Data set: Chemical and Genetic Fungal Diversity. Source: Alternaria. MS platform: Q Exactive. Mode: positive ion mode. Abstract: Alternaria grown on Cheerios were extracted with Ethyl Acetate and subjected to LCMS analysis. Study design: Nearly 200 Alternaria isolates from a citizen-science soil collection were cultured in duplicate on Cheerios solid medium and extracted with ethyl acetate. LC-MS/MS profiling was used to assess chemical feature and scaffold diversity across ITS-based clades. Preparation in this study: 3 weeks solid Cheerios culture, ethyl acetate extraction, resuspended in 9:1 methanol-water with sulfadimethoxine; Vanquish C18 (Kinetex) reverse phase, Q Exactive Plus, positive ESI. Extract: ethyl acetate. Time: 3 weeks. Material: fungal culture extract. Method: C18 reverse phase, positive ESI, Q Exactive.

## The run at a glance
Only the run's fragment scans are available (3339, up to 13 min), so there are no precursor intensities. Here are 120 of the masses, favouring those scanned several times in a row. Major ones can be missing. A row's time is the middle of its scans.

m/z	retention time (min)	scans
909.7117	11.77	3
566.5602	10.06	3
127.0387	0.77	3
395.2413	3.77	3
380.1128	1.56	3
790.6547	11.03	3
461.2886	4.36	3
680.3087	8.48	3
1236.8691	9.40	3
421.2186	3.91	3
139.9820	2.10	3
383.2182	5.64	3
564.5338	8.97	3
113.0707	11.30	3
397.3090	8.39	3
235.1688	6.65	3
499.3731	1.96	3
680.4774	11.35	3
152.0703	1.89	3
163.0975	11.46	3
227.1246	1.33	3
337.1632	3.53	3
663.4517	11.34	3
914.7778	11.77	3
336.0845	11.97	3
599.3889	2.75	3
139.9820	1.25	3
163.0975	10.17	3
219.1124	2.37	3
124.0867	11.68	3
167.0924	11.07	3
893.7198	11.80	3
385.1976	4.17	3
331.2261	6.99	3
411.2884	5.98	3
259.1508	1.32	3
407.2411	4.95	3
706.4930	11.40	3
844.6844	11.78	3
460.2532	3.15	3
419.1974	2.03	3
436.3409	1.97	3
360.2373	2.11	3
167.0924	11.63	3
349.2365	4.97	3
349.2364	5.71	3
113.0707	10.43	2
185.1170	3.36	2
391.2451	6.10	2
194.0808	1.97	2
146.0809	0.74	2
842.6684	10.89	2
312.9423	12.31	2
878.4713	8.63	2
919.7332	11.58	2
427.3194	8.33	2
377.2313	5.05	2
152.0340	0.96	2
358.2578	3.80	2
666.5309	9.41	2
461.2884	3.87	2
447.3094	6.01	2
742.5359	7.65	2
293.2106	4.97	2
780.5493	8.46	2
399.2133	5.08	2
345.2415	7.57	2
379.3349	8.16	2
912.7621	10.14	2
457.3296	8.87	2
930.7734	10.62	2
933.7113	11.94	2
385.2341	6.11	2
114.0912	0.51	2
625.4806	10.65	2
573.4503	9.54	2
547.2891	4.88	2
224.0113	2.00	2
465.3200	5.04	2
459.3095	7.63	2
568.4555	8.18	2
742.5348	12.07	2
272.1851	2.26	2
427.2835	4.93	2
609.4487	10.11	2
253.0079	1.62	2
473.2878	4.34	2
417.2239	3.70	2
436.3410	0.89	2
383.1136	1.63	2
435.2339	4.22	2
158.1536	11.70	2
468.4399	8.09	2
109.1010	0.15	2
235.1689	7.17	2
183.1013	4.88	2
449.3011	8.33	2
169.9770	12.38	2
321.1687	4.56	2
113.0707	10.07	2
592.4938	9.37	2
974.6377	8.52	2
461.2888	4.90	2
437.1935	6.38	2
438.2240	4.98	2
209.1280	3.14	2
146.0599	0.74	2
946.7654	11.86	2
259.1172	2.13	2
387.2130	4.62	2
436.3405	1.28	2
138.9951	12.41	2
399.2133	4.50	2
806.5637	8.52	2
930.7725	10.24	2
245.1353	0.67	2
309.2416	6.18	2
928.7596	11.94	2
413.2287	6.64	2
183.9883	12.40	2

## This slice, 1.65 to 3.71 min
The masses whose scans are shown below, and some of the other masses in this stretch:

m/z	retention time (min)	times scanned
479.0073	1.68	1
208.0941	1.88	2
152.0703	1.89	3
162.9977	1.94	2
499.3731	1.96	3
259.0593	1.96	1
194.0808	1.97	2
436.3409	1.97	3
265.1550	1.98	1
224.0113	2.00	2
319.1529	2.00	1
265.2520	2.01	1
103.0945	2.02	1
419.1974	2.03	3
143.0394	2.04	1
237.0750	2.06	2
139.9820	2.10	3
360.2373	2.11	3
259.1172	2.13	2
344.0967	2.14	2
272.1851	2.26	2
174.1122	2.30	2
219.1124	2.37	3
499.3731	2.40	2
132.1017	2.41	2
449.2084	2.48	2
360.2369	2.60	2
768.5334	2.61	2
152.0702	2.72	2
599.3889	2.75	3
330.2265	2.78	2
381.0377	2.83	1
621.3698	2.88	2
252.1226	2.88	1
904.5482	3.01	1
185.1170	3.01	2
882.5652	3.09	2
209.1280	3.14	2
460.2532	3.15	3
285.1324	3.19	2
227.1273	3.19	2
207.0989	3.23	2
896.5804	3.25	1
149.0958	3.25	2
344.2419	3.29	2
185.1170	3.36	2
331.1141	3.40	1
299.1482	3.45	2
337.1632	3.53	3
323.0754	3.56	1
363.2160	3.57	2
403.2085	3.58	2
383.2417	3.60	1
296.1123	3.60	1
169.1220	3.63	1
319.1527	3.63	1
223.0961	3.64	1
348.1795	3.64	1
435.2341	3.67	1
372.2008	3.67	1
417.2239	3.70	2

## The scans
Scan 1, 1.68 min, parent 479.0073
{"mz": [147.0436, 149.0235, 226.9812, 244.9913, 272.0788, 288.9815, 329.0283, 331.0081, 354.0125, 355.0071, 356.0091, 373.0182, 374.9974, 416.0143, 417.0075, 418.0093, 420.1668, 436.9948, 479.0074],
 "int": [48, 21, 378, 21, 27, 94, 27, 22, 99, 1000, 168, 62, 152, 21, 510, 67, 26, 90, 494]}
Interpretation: Ranked ion formulas (unconfirmed): C19H16BrN2O8+, score 0.13.

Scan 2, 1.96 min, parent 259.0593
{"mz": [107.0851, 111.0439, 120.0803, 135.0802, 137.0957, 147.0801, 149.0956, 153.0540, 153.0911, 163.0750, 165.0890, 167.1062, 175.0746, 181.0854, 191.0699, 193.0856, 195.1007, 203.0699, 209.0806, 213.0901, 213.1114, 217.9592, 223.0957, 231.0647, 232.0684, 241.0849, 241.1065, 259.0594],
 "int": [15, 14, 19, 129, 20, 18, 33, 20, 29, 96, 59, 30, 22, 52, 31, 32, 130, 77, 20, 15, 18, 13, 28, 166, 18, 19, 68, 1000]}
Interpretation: Losses from the precursor: CO to 231.0647. Fragments with one fitting formula: 153.0540 C8H9O3+, 135.0802 C9H11O+, 111.0439 C6H7O2+.

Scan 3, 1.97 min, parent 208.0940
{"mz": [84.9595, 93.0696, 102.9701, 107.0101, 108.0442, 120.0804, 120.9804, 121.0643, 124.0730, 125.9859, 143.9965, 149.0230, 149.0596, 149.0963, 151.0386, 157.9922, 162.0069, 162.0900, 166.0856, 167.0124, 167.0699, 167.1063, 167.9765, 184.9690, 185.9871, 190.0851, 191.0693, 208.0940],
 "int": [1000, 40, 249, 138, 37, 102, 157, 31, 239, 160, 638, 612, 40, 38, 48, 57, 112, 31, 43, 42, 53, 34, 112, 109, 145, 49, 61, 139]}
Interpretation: Tentative composition C9H15NNaO3+. Another ion of the same compound would help confirm this. Much of the strong signal is not assigned to this ion.

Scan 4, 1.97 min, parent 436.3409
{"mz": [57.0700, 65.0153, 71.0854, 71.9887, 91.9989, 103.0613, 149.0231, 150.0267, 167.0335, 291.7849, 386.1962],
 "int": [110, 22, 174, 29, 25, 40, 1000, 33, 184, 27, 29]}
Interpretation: Ion C26H46NO4+, likely [M+NH4]+ of C26H42O4; structure open. Likely class: Benzene and substituted derivatives.
Peak formulas, by exact mass: 167.0335 C8H7O4+; 149.0231 C8H5O3+; 71.0854 C5H11+; 57.0700 C4H9+
Candidates for C26H42O4 [M+NH4]+, with the chance of each: Dinonyl phthalate, CCCCCCCCCOC(=O)c1ccccc1C(=O)OCCCCCCCCC 11%; Octyl decyl phthalate, CCCCCCCCCCOC(=O)c1ccccc1C(=O)OCCCCCCCC 5%; 1-O-heptyl 2-O-undecyl benzene-1,2-dicarboxylate, CCCCCCCCCCCOC(=O)c1ccccc1C(=O)OCCCCCCC 4%; bis(2-ethylheptyl) benzene-1,2-dicarboxylate, CCCCCC(CC)COC(=O)c1ccccc1C(=O)OCC(CC)CCCCC 3%; not listed 77%

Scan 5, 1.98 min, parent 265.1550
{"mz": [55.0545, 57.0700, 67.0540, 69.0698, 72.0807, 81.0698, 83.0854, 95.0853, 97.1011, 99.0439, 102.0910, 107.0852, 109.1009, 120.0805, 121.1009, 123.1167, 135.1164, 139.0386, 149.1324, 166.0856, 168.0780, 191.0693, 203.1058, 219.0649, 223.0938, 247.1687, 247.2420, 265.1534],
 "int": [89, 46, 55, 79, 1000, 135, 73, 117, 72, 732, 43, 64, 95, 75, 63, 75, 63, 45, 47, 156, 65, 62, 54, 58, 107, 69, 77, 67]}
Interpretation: Tentatively Valylphenylalanine, CC(C)C(N)C(=O)NC(Cc1ccccc1)C(=O)O or a related isomer (C14H20N2O3, [M+H]+). Likely class: Carboxylic acids and derivatives.
Peak formulas, by exact mass: 265.1534 precursor; 203.1058 C13H15O2+ loss of CH6N2O; 191.0693 C11H11O3+ loss of C3H10N2; 166.0856 C9H12NO2+ loss of C5H9NO; 149.1324 C11H17+; 139.0386 C7H7O3+; 135.1164 C10H15+; 123.1167 C9H15+; 120.0805 C8H10N+; 109.1009 C8H13+; 107.0852 C8H11+; 102.0910 C5H12NO+; 99.0439 C5H7O2+; 97.1011 C7H13+; 95.0853 C7H11+; 83.0854 C6H11+; 81.0698 C6H9+; 72.0807 C4H10N+; 69.0698 C5H9+; 67.0540 C5H7+; 57.0700 C4H9+; 55.0545 C4H7+

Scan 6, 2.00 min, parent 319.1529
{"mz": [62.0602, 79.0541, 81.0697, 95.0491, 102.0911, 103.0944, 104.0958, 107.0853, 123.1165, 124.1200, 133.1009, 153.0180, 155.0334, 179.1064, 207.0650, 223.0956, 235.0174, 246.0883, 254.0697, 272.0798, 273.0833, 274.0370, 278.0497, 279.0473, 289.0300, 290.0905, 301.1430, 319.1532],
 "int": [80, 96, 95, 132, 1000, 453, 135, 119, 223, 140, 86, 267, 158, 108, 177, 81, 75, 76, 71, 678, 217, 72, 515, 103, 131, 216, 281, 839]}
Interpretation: The ion is C18H23O5+. This scan alone may not settle the call. Much of the strong signal is not assigned to this ion.

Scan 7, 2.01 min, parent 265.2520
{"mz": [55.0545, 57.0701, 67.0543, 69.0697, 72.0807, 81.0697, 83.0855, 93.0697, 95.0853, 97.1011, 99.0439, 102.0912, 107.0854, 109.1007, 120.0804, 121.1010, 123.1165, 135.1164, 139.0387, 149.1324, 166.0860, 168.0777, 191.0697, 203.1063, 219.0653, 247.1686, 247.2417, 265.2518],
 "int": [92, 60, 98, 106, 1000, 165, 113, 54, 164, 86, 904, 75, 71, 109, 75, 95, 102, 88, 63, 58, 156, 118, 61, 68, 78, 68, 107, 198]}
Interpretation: The ion is C18H33O+. Much of the strong signal is not assigned to this ion.

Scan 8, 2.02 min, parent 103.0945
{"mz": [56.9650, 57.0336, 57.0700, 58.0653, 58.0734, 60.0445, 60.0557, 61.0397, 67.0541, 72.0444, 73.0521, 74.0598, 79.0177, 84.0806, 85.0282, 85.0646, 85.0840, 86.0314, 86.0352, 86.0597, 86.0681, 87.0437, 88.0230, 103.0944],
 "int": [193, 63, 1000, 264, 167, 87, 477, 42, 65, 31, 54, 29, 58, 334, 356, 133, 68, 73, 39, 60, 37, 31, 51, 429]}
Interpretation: The ion is C5H12NO+. The selected precursor is its M+1 isotope peak.

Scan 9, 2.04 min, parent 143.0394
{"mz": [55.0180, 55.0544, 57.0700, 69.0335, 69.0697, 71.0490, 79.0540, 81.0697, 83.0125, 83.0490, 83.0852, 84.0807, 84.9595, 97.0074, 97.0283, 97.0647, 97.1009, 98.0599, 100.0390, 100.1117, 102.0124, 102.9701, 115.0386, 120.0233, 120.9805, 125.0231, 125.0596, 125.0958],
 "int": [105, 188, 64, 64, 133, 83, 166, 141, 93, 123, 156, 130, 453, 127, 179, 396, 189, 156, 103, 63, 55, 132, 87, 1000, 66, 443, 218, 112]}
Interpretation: Fragments with one fitting formula: 98.0599 C5H8NO+, 97.0647 C6H9O+, 83.0490 C5H7O+, 81.0697 C6H9+, 79.0540 C6H7+, 71.0490 C4H7O+, 69.0697 C5H9+, 69.0335 C4H5O+.

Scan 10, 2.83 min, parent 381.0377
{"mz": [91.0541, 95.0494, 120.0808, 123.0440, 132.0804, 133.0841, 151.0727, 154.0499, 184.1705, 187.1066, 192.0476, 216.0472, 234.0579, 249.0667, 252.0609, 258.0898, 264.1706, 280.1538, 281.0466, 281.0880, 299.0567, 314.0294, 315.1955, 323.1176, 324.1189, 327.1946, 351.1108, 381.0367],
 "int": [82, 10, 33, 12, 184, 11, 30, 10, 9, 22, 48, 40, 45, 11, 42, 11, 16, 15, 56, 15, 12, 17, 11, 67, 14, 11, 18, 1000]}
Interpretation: Fragments with one fitting formula: 154.0499 C7H8NO3+, 132.0804 C9H10N+, 123.0440 C7H7O2+, 120.0808 C8H10N+, 95.0494 C6H7O+, 91.0541 C7H7+. Often a marker: 120.0808 (phenylalanine immonium), 91.0541 (benzyl or tropylium); isomers are possible.

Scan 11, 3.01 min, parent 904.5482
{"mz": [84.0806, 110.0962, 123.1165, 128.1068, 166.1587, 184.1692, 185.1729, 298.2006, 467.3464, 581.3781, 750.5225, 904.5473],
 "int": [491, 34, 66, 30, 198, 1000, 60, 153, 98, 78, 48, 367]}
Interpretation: Fragments with one fitting formula: 166.1587 C11H20N+, 123.1165 C9H15+, 84.0806 C5H10N+. Often a marker: 84.0806 (lysine or pipecolate immonium); isomers are possible.

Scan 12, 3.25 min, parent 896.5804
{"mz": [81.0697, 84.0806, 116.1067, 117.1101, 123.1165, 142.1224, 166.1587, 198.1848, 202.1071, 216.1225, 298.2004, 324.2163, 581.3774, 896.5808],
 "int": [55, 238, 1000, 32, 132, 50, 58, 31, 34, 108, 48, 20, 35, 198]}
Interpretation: Fragments with one fitting formula: 166.1587 C11H20N+, 142.1224 C8H16NO+, 123.1165 C9H15+, 116.1067 C6H14NO+, 84.0806 C5H10N+, 81.0697 C6H9+. Often a marker: 84.0806 (lysine or pipecolate immonium); isomers are possible.

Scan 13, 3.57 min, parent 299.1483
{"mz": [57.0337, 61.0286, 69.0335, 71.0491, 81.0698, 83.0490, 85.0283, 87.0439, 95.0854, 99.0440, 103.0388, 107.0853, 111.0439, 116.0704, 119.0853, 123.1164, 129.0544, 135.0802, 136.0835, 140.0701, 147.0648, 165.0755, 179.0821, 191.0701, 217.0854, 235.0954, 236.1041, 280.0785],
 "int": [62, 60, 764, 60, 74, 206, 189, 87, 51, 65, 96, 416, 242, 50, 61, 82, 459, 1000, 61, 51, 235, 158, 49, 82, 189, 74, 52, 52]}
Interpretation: Ion C15H23O6+, likely [M+H]+ of C15H22O6; structure open.
Peak formulas, by exact mass: 235.0954 C13H15O4+; 217.0854 C13H13O3+; 165.0755 C6H13O5+; 147.0648 C6H11O4+; 135.0802 C9H11O+; 129.0544 C6H9O3+; 123.1164 C9H15+; 119.0853 C9H11+; 111.0439 C6H7O2+; 107.0853 C8H11+; 103.0388 C4H7O3+; 99.0440 C5H7O2+; 95.0854 C7H11+; 87.0439 C4H7O2+; 85.0283 C4H5O2+; 83.0490 C5H7O+; 81.0698 C6H9+; 71.0491 C4H7O+; 69.0335 C4H5O+; 61.0286 C2H5O2+; 57.0337 C3H5O+
Candidates for C15H22O6 [M+H]+, with the chance of each: Cc1ccc(C2OCC(O)C(C(O)C(O)CO)O2)cc1C 14%; Cc1ccc(C2OC(CO)C(O)C(C(O)CO)O2)cc1C 11%; Cc1ccc(C2OCC(O)C(C(O)C(O)CO)O2)c(C)c1 5%; not listed 70%

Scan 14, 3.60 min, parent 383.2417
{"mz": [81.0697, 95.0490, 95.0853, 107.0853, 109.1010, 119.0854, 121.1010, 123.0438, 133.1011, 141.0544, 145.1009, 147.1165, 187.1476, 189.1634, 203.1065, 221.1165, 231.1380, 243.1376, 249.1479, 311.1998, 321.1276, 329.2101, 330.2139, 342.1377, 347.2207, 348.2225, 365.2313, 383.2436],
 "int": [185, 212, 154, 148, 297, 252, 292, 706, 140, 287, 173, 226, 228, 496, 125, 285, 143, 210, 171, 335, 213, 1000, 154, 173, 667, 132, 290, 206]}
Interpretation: The ion is C21H35O6+. Likely class: Prenol lipids.
Peak formulas, by exact mass: 383.2436 precursor; 365.2313 C21H33O5+ loss of H2O; 347.2207 C21H31O4+ loss of 2 H2O; 329.2101 C21H29O3+ loss of 3 H2O; 311.1998 C21H27O2+; 249.1479 C15H21O3+; 221.1165 C13H17O3+; 203.1065 C13H15O2+; 189.1634 C14H21+; 187.1476 C14H19+; 147.1165 C11H15+; 145.1009 C11H13+; 141.0544 C7H9O3+; 133.1011 C10H13+; 123.0438 C7H7O2+; 119.0854 C9H11+; 109.1010 C8H13+; 107.0853 C8H11+; 95.0853 C7H11+; 95.0490 C6H7O+; 81.0697 C6H9+

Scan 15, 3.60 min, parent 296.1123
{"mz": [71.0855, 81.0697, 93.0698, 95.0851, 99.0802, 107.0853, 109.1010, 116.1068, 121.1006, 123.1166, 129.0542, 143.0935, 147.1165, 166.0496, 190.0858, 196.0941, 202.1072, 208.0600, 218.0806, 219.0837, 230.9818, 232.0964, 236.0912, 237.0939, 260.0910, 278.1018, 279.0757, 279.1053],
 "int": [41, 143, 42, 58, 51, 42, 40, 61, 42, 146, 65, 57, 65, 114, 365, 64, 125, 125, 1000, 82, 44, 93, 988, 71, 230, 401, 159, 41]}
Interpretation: Ion C14H18NO6+, likely [M+H]+ of C14H17NO6; structure open.
Peak formulas, by exact mass: 278.1018 C14H16NO5+ loss of H2O; 260.0910 C14H14NO4+ loss of 2 H2O; 236.0912 C12H14NO4+ loss of C2H4O2; 232.0964 C13H14NO3+ loss of CH2O2 + H2O; 218.0806 C12H12NO3+ loss of C2H6O3; 208.0600 C10H10NO4+ loss of C4H8O2; 190.0858 C11H12NO2+; 166.0496 C8H8NO3+; 147.1165 C11H15+; 129.0542 C6H9O3+; 123.1166 C9H15+; 116.1068 C6H14NO+; 109.1010 C8H13+; 107.0853 C8H11+; 99.0802 C6H11O+; 95.0851 C7H11+; 93.0698 C7H9+; 81.0697 C6H9+; 71.0855 C5H11+

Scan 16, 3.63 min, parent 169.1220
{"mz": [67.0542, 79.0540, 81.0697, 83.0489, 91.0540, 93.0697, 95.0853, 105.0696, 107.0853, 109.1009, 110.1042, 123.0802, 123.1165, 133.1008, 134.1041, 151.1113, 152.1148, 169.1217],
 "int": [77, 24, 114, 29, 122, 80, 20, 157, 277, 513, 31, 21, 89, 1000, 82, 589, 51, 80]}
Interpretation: The ion is C10H17O2+. Likely class: Lactones.
Peak formulas, by exact mass: 169.1217 precursor; 151.1113 C10H15O+ loss of H2O; 133.1008 C10H13+ loss of 2 H2O; 123.1165 C9H15+ loss of CH2O2; 109.1009 C8H13+ loss of C2H4O2; 107.0853 C8H11+ loss of C2H6O2; 105.0696 C8H9+; 93.0697 C7H9+ loss of C3H8O2; 91.0540 C7H7+; 81.0697 C6H9+ loss of C4H8O2; 67.0542 C5H7+

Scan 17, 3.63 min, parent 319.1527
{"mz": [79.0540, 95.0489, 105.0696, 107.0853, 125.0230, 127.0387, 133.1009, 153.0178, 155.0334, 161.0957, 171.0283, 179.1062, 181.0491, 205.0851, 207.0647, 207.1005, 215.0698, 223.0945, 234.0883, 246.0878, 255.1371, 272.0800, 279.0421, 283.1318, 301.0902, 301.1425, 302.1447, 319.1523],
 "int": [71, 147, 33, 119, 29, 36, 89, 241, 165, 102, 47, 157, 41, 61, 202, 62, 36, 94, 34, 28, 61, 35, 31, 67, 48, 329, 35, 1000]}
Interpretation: The ion is C18H23O5+.
Peak formulas, by exact mass: 319.1523 precursor; 301.1425 C18H21O4+ loss of H2O; 283.1318 C18H19O3+ loss of 2 H2O; 255.1371 C17H19O2+ loss of CH2O2 + H2O; 234.0883 C13H14O4+•; 215.0698 C13H11O3+; 207.1005 C12H15O3+; 207.0647 C11H11O4+; 205.0851 C12H13O3+; 181.0491 C9H9O4+; 179.1062 C11H15O2+; 171.0283 C7H7O5+; 161.0957 C11H13O+; 155.0334 C7H7O4+; 153.0178 C7H5O4+; 133.1009 C10H13+; 127.0387 C6H7O3+; 125.0230 C6H5O3+; 107.0853 C8H11+; 105.0696 C8H9+; 95.0489 C6H7O+; 79.0540 C6H7+

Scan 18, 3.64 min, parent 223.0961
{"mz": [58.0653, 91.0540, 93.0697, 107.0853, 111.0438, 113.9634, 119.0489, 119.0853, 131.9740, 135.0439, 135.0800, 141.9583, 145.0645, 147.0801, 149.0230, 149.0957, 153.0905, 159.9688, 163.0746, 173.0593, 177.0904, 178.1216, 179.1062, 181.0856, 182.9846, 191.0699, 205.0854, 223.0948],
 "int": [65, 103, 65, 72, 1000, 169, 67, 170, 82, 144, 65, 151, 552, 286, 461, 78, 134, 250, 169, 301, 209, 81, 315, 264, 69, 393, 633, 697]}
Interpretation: The ion is C12H15O4+.
Peak formulas, by exact mass: 223.0948 precursor; 205.0854 C12H13O3+ loss of H2O; 191.0699 C11H11O3+ loss of CH4O; 181.0856 C10H13O3+ loss of C2H2O; 179.1062 C11H15O2+ loss of CO2; 177.0904 C11H13O2+ loss of CH2O2; 173.0593 C11H9O2+; 163.0746 C10H11O2+ loss of C2H4O2; 153.0905 C9H13O2+ loss of C3H2O2; 149.0957 C10H13O+ loss of C2H2O3; 149.0230 C8H5O3+ loss of C4H10O; 147.0801 C10H11O+ loss of C2H4O3; 145.0645 C10H9O+ loss of C2H6O3; 135.0800 C9H11O+ loss of C3H4O3; 135.0439 C8H7O2+ loss of C4H8O2; 119.0853 C9H11+; 119.0489 C8H7O+; 111.0438 C6H7O2+; 107.0853 C8H11+; 93.0697 C7H9+; 91.0540 C7H7+

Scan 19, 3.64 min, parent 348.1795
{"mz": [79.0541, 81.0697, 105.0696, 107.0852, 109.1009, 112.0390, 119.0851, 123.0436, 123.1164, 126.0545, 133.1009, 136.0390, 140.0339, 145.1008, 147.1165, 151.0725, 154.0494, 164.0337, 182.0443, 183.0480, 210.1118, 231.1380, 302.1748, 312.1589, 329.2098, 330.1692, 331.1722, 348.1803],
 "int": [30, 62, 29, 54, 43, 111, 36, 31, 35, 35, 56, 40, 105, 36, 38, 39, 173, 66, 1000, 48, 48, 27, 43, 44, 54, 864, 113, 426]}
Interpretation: Ion C19H26NO5+, likely [M+H]+ of C19H25NO5; structure open.
Peak formulas, by exact mass: 348.1803 precursor; 330.1692 C19H24NO4+ loss of H2O; 312.1589 C19H22NO3+ loss of 2 H2O; 302.1748 C18H24NO3+ loss of CH2O2; 210.1118 C11H16NO3+; 182.0443 C8H8NO4+; 164.0337 C8H6NO3+; 154.0494 C7H8NO3+; 140.0339 C6H6NO3+; 133.1009 C10H13+; 112.0390 C5H6NO2+; 109.1009 C8H13+; 107.0852 C8H11+; 81.0697 C6H9+

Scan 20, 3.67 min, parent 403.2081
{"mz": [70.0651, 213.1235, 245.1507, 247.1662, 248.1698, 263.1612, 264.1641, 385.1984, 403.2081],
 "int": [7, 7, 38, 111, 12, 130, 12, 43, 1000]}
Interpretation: Ion C21H32NaO6+, likely [M+Na]+ of C21H32O6; structure open.
Peak formulas, by exact mass: 403.2081 precursor; 385.1984 C21H30NaO5+ loss of H2O; 263.1612 C14H24NaO3+; 247.1662 C14H24NaO2+; 245.1507 C14H22NaO2+

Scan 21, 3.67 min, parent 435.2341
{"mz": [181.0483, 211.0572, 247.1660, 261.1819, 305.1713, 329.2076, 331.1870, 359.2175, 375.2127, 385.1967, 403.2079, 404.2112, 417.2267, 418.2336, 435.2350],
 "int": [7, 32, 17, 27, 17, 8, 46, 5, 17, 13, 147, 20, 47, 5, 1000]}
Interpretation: Ion C22H36NaO7+, likely [M+Na]+ of C22H36O7; structure open.
Peak formulas, by exact mass: 435.2350 precursor; 403.2079 C21H32NaO6+ loss of CH4O; 375.2127 C20H32NaO5+ loss of C2H4O2; 331.1870 C18H28NaO4+; 329.2076 C19H30NaO3+; 305.1713 C16H26NaO4+; 261.1819 C15H26NaO2+; 247.1660 C14H24NaO2+; 211.0572 C8H12NaO5+; 181.0483 C9H9O4+

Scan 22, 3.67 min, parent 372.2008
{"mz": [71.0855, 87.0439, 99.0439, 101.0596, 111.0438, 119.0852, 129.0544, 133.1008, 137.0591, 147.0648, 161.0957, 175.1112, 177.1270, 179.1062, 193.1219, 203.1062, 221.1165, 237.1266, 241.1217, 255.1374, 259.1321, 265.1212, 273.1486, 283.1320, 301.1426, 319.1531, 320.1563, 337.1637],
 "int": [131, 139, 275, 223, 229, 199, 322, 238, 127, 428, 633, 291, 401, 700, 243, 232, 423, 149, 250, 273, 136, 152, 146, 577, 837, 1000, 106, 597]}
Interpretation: The ion is C18H30NO7+.
Peak formulas, by exact mass: 337.1637 C18H25O6+ loss of H2O + NH3; 319.1531 C18H23O5+ loss of 2 H2O + NH3; 301.1426 C18H21O4+; 283.1320 C18H19O3+; 273.1486 C17H21O3+; 259.1321 C16H19O3+; 255.1374 C17H19O2+; 241.1217 C16H17O2+; 237.1266 C17H17O+; 221.1165 C13H17O3+; 203.1062 C13H15O2+; 193.1219 C12H17O2+; 179.1062 C11H15O2+; 177.1270 C12H17O+; 175.1112 C12H15O+; 161.0957 C11H13O+; 147.0648 C6H11O4+; 137.0591 C8H9O2+; 133.1008 C10H13+; 129.0544 C6H9O3+; 119.0852 C9H11+; 111.0438 C6H7O2+; 101.0596 C5H9O2+; 99.0439 C5H7O2+; 87.0439 C4H7O2+; 71.0855 C5H11+

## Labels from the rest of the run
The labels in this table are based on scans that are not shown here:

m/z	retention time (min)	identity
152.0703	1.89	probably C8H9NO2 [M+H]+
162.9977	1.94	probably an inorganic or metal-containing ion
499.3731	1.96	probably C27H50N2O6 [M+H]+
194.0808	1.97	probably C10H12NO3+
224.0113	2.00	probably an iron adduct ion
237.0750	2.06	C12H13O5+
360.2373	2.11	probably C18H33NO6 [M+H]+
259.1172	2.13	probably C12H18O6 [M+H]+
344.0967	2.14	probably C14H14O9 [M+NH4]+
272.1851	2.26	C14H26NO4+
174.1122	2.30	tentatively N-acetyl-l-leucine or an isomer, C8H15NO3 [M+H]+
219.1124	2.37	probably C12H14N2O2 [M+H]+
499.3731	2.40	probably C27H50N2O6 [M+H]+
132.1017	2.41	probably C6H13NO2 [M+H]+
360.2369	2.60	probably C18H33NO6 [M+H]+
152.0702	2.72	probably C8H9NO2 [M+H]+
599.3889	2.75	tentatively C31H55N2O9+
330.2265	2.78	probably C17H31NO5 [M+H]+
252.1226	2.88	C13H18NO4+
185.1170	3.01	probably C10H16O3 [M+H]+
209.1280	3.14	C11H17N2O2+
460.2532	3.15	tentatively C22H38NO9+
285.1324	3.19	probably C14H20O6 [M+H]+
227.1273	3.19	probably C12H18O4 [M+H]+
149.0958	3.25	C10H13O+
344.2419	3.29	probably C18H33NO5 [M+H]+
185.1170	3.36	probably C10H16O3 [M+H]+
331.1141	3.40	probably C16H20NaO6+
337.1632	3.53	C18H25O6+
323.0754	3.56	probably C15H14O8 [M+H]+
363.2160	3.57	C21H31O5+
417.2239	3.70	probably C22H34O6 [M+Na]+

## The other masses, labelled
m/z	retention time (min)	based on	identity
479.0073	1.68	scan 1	not assigned
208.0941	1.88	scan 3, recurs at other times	tentatively C9H15NNaO3+ (the spectrum may be mixed) (perhaps background, or a peak's tail)
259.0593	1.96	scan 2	not assigned
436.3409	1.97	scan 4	probably C26H42O4 [M+NH4]+
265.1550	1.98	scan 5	tentatively Valylphenylalanine or an isomer, C14H20N2O3 [M+H]+
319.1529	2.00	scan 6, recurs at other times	probably C18H23O5+ (the spectrum may be mixed) (perhaps background, or a peak's tail)
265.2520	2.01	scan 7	probably C18H33O+ (the spectrum may be mixed)
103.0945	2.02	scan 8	perhaps an isotope peak of C5H12NO+
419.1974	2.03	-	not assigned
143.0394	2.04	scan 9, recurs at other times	not assigned (perhaps background, or a peak's tail)
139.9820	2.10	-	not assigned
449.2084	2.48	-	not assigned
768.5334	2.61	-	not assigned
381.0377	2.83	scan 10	not assigned
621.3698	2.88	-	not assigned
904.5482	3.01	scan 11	not assigned
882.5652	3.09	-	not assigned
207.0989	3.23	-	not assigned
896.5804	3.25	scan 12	not assigned
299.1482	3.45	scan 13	probably C15H22O6 [M+H]+
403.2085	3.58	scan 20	probably C21H32O6 [M+Na]+
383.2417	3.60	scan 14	C21H35O6+
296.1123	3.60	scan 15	probably C14H17NO6 [M+H]+
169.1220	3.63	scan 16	C10H17O2+
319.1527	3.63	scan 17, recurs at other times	C18H23O5+ (perhaps background, or a peak's tail)
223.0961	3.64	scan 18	C12H15O4+
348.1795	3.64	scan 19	probably C19H25NO5 [M+H]+
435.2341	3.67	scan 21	probably C22H36O7 [M+Na]+
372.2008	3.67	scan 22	C18H30NO7+